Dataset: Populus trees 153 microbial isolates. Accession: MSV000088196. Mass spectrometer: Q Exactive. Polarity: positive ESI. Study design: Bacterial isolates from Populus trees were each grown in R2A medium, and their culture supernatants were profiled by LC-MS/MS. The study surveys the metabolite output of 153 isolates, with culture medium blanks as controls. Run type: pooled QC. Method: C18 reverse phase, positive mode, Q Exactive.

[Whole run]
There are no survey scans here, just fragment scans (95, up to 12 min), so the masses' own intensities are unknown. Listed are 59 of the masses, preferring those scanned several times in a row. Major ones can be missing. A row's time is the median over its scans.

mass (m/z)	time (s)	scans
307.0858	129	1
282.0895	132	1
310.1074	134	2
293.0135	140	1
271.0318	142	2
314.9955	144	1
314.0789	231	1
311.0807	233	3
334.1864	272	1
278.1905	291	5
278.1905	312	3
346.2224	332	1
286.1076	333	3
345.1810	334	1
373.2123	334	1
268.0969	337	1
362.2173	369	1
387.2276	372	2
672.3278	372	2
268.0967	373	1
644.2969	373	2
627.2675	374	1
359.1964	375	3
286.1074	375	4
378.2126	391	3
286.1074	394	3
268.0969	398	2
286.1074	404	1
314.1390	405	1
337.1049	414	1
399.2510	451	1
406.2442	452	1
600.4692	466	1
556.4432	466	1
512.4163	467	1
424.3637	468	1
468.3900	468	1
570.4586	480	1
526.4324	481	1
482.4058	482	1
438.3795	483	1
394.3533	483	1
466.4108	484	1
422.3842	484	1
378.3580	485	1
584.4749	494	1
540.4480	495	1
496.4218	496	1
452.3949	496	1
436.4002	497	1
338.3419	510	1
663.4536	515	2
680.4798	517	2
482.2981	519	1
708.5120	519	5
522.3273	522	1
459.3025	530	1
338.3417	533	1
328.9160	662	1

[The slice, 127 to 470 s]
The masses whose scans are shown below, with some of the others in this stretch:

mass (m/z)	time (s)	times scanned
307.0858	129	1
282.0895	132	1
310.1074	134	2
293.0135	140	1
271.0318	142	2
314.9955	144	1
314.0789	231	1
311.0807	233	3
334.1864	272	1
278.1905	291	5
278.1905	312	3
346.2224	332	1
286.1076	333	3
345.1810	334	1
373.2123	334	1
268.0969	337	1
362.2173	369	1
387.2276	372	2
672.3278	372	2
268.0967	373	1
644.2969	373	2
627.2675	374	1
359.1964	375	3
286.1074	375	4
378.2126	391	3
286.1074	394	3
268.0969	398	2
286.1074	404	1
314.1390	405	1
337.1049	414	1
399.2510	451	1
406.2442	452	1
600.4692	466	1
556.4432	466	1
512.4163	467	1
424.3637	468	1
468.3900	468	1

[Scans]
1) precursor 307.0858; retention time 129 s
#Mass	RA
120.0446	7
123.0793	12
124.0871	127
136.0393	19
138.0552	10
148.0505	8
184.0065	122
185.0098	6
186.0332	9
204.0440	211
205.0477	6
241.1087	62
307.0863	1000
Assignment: Likely Cc1cc(C)nc(NS(=O)(=O)c2ccc(NC=O)cc2)n1 (C13H14N4O3S, [M+H]+).
Fragment ions: m/z 124.0871 C6H10N3+; m/z 136.0393 C7H6NO2+; m/z 138.0552 C7H8NO2+; m/z 184.0065 C7H6NO3S+; m/z 186.0332 C6H8N3O2S+; m/z 204.0440 C6H10N3O3S+; m/z 241.1087 C13H13N4O+; m/z 307.0863 C13H15N4O3S+ (precursor)
Structure candidates for C13H14N4O3S [M+H]+, most likely first: Cc1cc(C)nc(NS(=O)(=O)c2ccc(NC=O)cc2)n1 72%; not listed 28%

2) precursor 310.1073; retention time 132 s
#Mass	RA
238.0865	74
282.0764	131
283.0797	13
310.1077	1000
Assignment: C18H16NO4+; most likely C18H15NO4 as [M+H]+. No structure assigned.
Fragment ions: m/z 238.0865 C15H12NO2+; m/z 282.0764 C16H12NO4+; m/z 310.1077 C18H16NO4+ (precursor)
Structure candidates for C18H15NO4 [M+H]+, most likely first: ethyl 4-(1,3-dioxo-4H-isoquinolin-2-yl)benzoate, CCOC(=O)c1ccc(N2C(=O)Cc3ccccc3C2=O)cc1 12%; not listed 88%

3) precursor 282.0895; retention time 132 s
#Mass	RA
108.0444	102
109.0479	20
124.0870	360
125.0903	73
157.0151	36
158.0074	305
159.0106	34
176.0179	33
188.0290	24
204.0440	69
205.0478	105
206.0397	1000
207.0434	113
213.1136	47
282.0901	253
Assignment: Fragments with one fitting formula: 124.0870 C6H10N3+, 108.0444 C6H6NO+.

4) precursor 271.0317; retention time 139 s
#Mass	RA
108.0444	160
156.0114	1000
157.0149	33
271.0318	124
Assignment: sulfamethizole, Cc1nnc(NS(=O)(=O)c2ccc(N)cc2)s1; C9H10N4O2S2, [M+H]+. No standard was run. Class: Benzene and substituted derivatives.
Fragment ions: m/z 108.0444 C6H6NO+; m/z 156.0114 C6H6NO2S+; m/z 271.0318 C9H11N4O2S2+ (precursor)
Structure candidates for C9H10N4O2S2 [M+H]+, most likely first: sulfamethizole, Cc1nnc(NS(=O)(=O)c2ccc(N)cc2)s1 93%; not listed 7%

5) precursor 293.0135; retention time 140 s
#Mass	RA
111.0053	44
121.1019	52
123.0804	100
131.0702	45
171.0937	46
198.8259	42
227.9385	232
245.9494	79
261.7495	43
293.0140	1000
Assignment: Comes out with scan 4, and the two masses fit one molecule, C9H10N4O2S2, as [M+H]+ there and [M+Na]+ here. That would make the ion C9H10N4NaO2S2+.

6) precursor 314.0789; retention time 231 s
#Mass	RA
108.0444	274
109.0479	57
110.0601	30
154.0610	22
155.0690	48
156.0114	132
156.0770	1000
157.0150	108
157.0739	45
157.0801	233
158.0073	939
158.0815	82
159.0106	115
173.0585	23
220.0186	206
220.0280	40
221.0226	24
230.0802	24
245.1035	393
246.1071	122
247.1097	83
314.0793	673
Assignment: The ion is C18H13NNaO3+. This ion alone may not settle the call.

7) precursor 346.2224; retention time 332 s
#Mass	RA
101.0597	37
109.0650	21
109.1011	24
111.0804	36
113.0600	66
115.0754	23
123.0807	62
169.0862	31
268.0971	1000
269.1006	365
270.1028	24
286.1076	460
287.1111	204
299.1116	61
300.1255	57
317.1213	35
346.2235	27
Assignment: Tentative composition C17H32NO6+. The call may need more than this one scan. Much of the strong signal is not assigned to this ion.

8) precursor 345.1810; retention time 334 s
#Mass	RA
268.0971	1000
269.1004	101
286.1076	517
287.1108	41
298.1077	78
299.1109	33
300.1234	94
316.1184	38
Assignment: Tentative composition C19H25N2O4+.
Fragment ions: m/z 268.0971 C16H14NO3+; m/z 286.1076 C16H16NO4+; m/z 300.1234 C17H18NO4+
Structure candidates for C19H21NO4 [M+NH4]+, most likely first: CCCOC(=O)c1cccc(N2C(=O)C3C4CCC(C4)C3C2=O)c1 12%; CC(C)OC(=O)c1cccc(N2C(=O)C3C4CCC(C4)C3C2=O)c1 8%; CC(C)OC(=O)c1cc2cc3c4c(c2oc1=O)CCCN4CCC3 4%; not listed 76%

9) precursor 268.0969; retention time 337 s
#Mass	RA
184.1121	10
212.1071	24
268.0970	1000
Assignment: The ion is C16H14NO3+.
Fragment ions: m/z 184.1121 C13H14N+; m/z 212.1071 C14H14NO+; m/z 268.0970 C16H14NO3+ (precursor)

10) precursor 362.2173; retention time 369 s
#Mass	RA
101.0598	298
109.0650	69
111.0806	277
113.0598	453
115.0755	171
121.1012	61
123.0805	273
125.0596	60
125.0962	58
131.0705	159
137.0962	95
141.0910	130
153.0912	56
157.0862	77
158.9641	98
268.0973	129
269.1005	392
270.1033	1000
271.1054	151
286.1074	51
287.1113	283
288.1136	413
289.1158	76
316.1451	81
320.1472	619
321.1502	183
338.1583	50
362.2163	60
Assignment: Tentative composition C17H32NO7+. This scan alone may not settle the call. Much of the strong signal is not assigned to this ion.

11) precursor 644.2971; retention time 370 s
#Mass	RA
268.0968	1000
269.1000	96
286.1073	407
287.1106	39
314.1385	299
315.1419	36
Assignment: Tentatively Coumarin 314, CCOC(=O)c1cc2cc3c4c(c2oc1=O)CCCN4CCC3 (C18H19NO4, [2M+NH4]+). This ion alone may not settle the call.
Fragment ions: m/z 268.0968 C16H14NO3+; m/z 286.1073 C16H16NO4+; m/z 314.1385 C18H20NO4+

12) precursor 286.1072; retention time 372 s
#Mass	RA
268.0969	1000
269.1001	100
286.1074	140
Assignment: Likely Coumarin 343, O=C(O)c1cc2cc3c4c(c2oc1=O)CCCN4CCC3 (C16H15NO4, [M+H]+).
Fragment ions: m/z 268.0969 C16H14NO3+; m/z 286.1074 C16H16NO4+ (precursor)
Structure candidates for C16H15NO4 [M+H]+, most likely first: Coumarin 343, O=C(O)c1cc2cc3c4c(c2oc1=O)CCCN4CCC3 81%; not listed 19%

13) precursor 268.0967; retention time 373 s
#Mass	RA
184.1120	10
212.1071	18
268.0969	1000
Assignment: The ion is C16H14NO3+.
Fragment ions: m/z 184.1120 C13H14N+; m/z 212.1071 C14H14NO+; m/z 268.0969 C16H14NO3+ (precursor)

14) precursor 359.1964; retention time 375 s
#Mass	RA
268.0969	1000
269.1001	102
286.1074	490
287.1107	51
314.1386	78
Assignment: Tentative composition C20H27N2O4+. Much of the strong signal is not assigned to this ion.

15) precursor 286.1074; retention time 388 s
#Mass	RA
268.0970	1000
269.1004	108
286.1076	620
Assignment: Likely Coumarin 343, O=C(O)c1cc2cc3c4c(c2oc1=O)CCCN4CCC3 (C16H15NO4, [M+H]+).
Fragment ions: m/z 268.0970 C16H14NO3+; m/z 286.1076 C16H16NO4+ (precursor)
Structure candidates for C16H15NO4 [M+H]+, most likely first: Coumarin 343, O=C(O)c1cc2cc3c4c(c2oc1=O)CCCN4CCC3 81%; not listed 19%

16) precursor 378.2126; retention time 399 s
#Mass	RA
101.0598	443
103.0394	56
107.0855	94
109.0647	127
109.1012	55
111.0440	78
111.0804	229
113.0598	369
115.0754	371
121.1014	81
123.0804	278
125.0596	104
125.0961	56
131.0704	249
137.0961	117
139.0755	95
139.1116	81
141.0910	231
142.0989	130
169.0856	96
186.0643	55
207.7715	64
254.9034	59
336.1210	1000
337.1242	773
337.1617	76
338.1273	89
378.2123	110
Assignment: Tentative composition C17H32NO8+. This ion alone may not settle the call.
Fragment ions: m/z 101.0598 C5H9O2+; m/z 103.0394 C4H7O3+; m/z 107.0855 C8H11+; m/z 109.0647 C7H9O+; m/z 109.1012 C8H13+; m/z 111.0440 C6H7O2+; m/z 111.0804 C7H11O+; m/z 113.0598 C6H9O2+; m/z 115.0754 C6H11O2+; m/z 121.1014 C9H13+; m/z 123.0804 C8H11O+; m/z 125.0596 C7H9O2+; m/z 125.0961 C8H13O+; m/z 131.0704 C6H11O3+; m/z 137.0961 C9H13O+; m/z 139.0755 C8H11O2+; m/z 139.1116 C9H15O+; m/z 141.0910 C8H13O2+; m/z 169.0856 C9H13O3+; m/z 378.2123 C17H32NO8+ (precursor)

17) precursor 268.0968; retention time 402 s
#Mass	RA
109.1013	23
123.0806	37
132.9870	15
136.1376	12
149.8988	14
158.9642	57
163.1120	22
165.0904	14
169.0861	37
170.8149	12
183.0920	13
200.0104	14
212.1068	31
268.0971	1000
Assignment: Tentative composition C16H14NO3+. This scan alone may not settle the call.

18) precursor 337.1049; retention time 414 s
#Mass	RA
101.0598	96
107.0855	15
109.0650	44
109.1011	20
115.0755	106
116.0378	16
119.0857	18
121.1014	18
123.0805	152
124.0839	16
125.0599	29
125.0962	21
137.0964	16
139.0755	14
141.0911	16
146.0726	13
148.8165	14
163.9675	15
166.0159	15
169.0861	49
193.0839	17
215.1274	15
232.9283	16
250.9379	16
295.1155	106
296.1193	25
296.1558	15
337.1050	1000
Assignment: Tentative composition C18H18NaO5+.
Fragment ions: m/z 101.0598 C5H9O2+; m/z 107.0855 C8H11+; m/z 109.0650 C7H9O+; m/z 109.1011 C8H13+; m/z 115.0755 C6H11O2+; m/z 119.0857 C9H11+; m/z 121.1014 C9H13+; m/z 123.0805 C8H11O+; m/z 125.0599 C7H9O2+; m/z 125.0962 C8H13O+; m/z 137.0964 C9H13O+; m/z 139.0755 C8H11O2+; m/z 141.0911 C8H13O2+; m/z 169.0861 C9H13O3+; m/z 337.1050 C18H18NaO5+ (precursor)

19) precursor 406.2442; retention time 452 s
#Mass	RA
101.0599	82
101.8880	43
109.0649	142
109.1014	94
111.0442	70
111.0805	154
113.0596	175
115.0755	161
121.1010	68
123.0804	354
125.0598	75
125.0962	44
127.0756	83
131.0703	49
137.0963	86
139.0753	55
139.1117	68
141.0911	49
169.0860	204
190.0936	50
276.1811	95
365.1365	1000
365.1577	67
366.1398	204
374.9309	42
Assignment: Tentative composition C19H36NO8+. This scan alone may not settle the call.

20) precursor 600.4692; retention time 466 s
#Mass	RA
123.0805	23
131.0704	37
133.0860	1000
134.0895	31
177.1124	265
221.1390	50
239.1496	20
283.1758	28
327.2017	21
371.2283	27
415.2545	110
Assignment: [M+NH4]+ of C30H62O10; probably Polidocanol, CCCCCCCCCCCCOCCOCCOCCOCCOCCOCCOCCOCCOCCO or a near isomer.
Fragment ions: m/z 133.0860 C6H13O3+; m/z 177.1124 C8H17O4+; m/z 221.1390 C10H21O5+; m/z 415.2545 C18H39O10+

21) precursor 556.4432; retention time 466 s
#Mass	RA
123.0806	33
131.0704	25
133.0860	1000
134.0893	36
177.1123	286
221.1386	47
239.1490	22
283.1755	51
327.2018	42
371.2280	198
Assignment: [M+NH4]+ of C28H58O9; a weak lead is Octaethylene glycol monododecyl ether, CCCCCCCCCCCCOCCOCCOCCOCCOCCOCCOCCOCCO or something close to it.
Fragment ions: m/z 133.0860 C6H13O3+; m/z 177.1123 C8H17O4+; m/z 221.1386 C10H21O5+; m/z 283.1755 C12H27O7+; m/z 327.2018 C14H31O8+; m/z 371.2280 C16H35O9+

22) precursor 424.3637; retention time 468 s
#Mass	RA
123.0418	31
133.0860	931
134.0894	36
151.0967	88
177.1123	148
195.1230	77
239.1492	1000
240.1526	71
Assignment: [M+NH4]+ of C22H46O6; probably Laureth-5, CCCCCCCCCCCCOCCOCCOCCOCCOCCO or a near isomer. Class: Organooxygen compounds.
Fragment ions: m/z 151.0967 C6H15O4+; m/z 195.1230 C8H19O5+; m/z 239.1492 C10H23O6+
Structure candidates for C22H46O6 [M+NH4]+, most likely first: Laureth-5, CCCCCCCCCCCCOCCOCCOCCOCCOCCO 44%; CCCCCCCCCCC(C)OCCOCCOCCOCCOCCO 17%; CCCCCCCCCC(CC)OCCOCCOCCOCCOCCO 4%; CCCCCCCC(CCCC)OCCOCCOCCOCCOCCO 3%; not listed 32%

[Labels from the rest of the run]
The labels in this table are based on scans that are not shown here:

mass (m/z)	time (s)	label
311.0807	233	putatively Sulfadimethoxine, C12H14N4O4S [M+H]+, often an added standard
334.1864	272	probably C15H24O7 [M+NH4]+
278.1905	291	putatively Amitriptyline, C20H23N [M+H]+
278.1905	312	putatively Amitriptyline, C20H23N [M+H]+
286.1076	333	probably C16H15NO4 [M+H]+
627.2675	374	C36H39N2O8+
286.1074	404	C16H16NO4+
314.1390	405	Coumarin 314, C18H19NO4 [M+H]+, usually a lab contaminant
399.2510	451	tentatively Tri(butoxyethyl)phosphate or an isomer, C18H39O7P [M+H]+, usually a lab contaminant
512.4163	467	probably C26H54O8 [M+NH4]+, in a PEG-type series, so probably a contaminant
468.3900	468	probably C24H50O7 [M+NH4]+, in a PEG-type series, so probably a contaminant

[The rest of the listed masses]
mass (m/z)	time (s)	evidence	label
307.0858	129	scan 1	likely Cc1cc(C)nc(NS(=O)(=O)c2ccc(NC=O)cc2)n1, C13H14N4O3S [M+H]+
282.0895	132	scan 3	no label
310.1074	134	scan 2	probably C18H15NO4 [M+H]+
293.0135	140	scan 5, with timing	probably [M+Na]+ of the molecule that gives 271.0318 (sulfamethizole), often an added standard
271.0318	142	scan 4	sulfamethizole, C9H10N4O2S2 [M+H]+, often an added standard
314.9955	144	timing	probably [M+2Na-H]+ of the molecule that gives 271.0318 (sulfamethizole), often an added standard
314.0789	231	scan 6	probably C18H13NNaO3+
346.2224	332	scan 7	tentatively C17H32NO6+ (the spectrum may be mixed)
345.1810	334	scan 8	tentatively C19H25N2O4+
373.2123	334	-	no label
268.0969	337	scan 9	C16H14NO3+
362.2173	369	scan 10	tentatively C17H32NO7+ (the spectrum may be mixed)
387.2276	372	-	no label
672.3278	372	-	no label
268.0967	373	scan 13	C16H14NO3+
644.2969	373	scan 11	tentatively Coumarin 314, C18H19NO4 [2M+NH4]+, usually a lab contaminant
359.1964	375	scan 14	tentatively C20H27N2O4+ (the spectrum may be mixed)
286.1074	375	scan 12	likely Coumarin 343, C16H15NO4 [M+H]+, usually a lab contaminant
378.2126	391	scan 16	tentatively C17H32NO8+
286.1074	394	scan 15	likely Coumarin 343, C16H15NO4 [M+H]+, usually a lab contaminant
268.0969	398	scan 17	tentatively C16H14NO3+
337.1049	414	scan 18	tentatively C18H18NaO5+
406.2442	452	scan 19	tentatively C19H36NO8+
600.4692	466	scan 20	likely Polidocanol or an isomer, C30H62O10 [M+NH4]+, usually a lab contaminant
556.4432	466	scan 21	tentatively Octaethylene glycol monododecyl ether or an isomer, C28H58O9 [M+NH4]+, usually a lab contaminant
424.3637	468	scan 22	likely Laureth-5 or an isomer, C22H46O6 [M+NH4]+, usually a lab contaminant

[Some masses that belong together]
- At 142 s, 3 masses probably come from one molecule, sulfamethizole (C9H10N4O2S2), often an added standard: 271.0318 [M+H]+, 293.0135 [M+Na]+ and 314.9955 [M+2Na-H]+.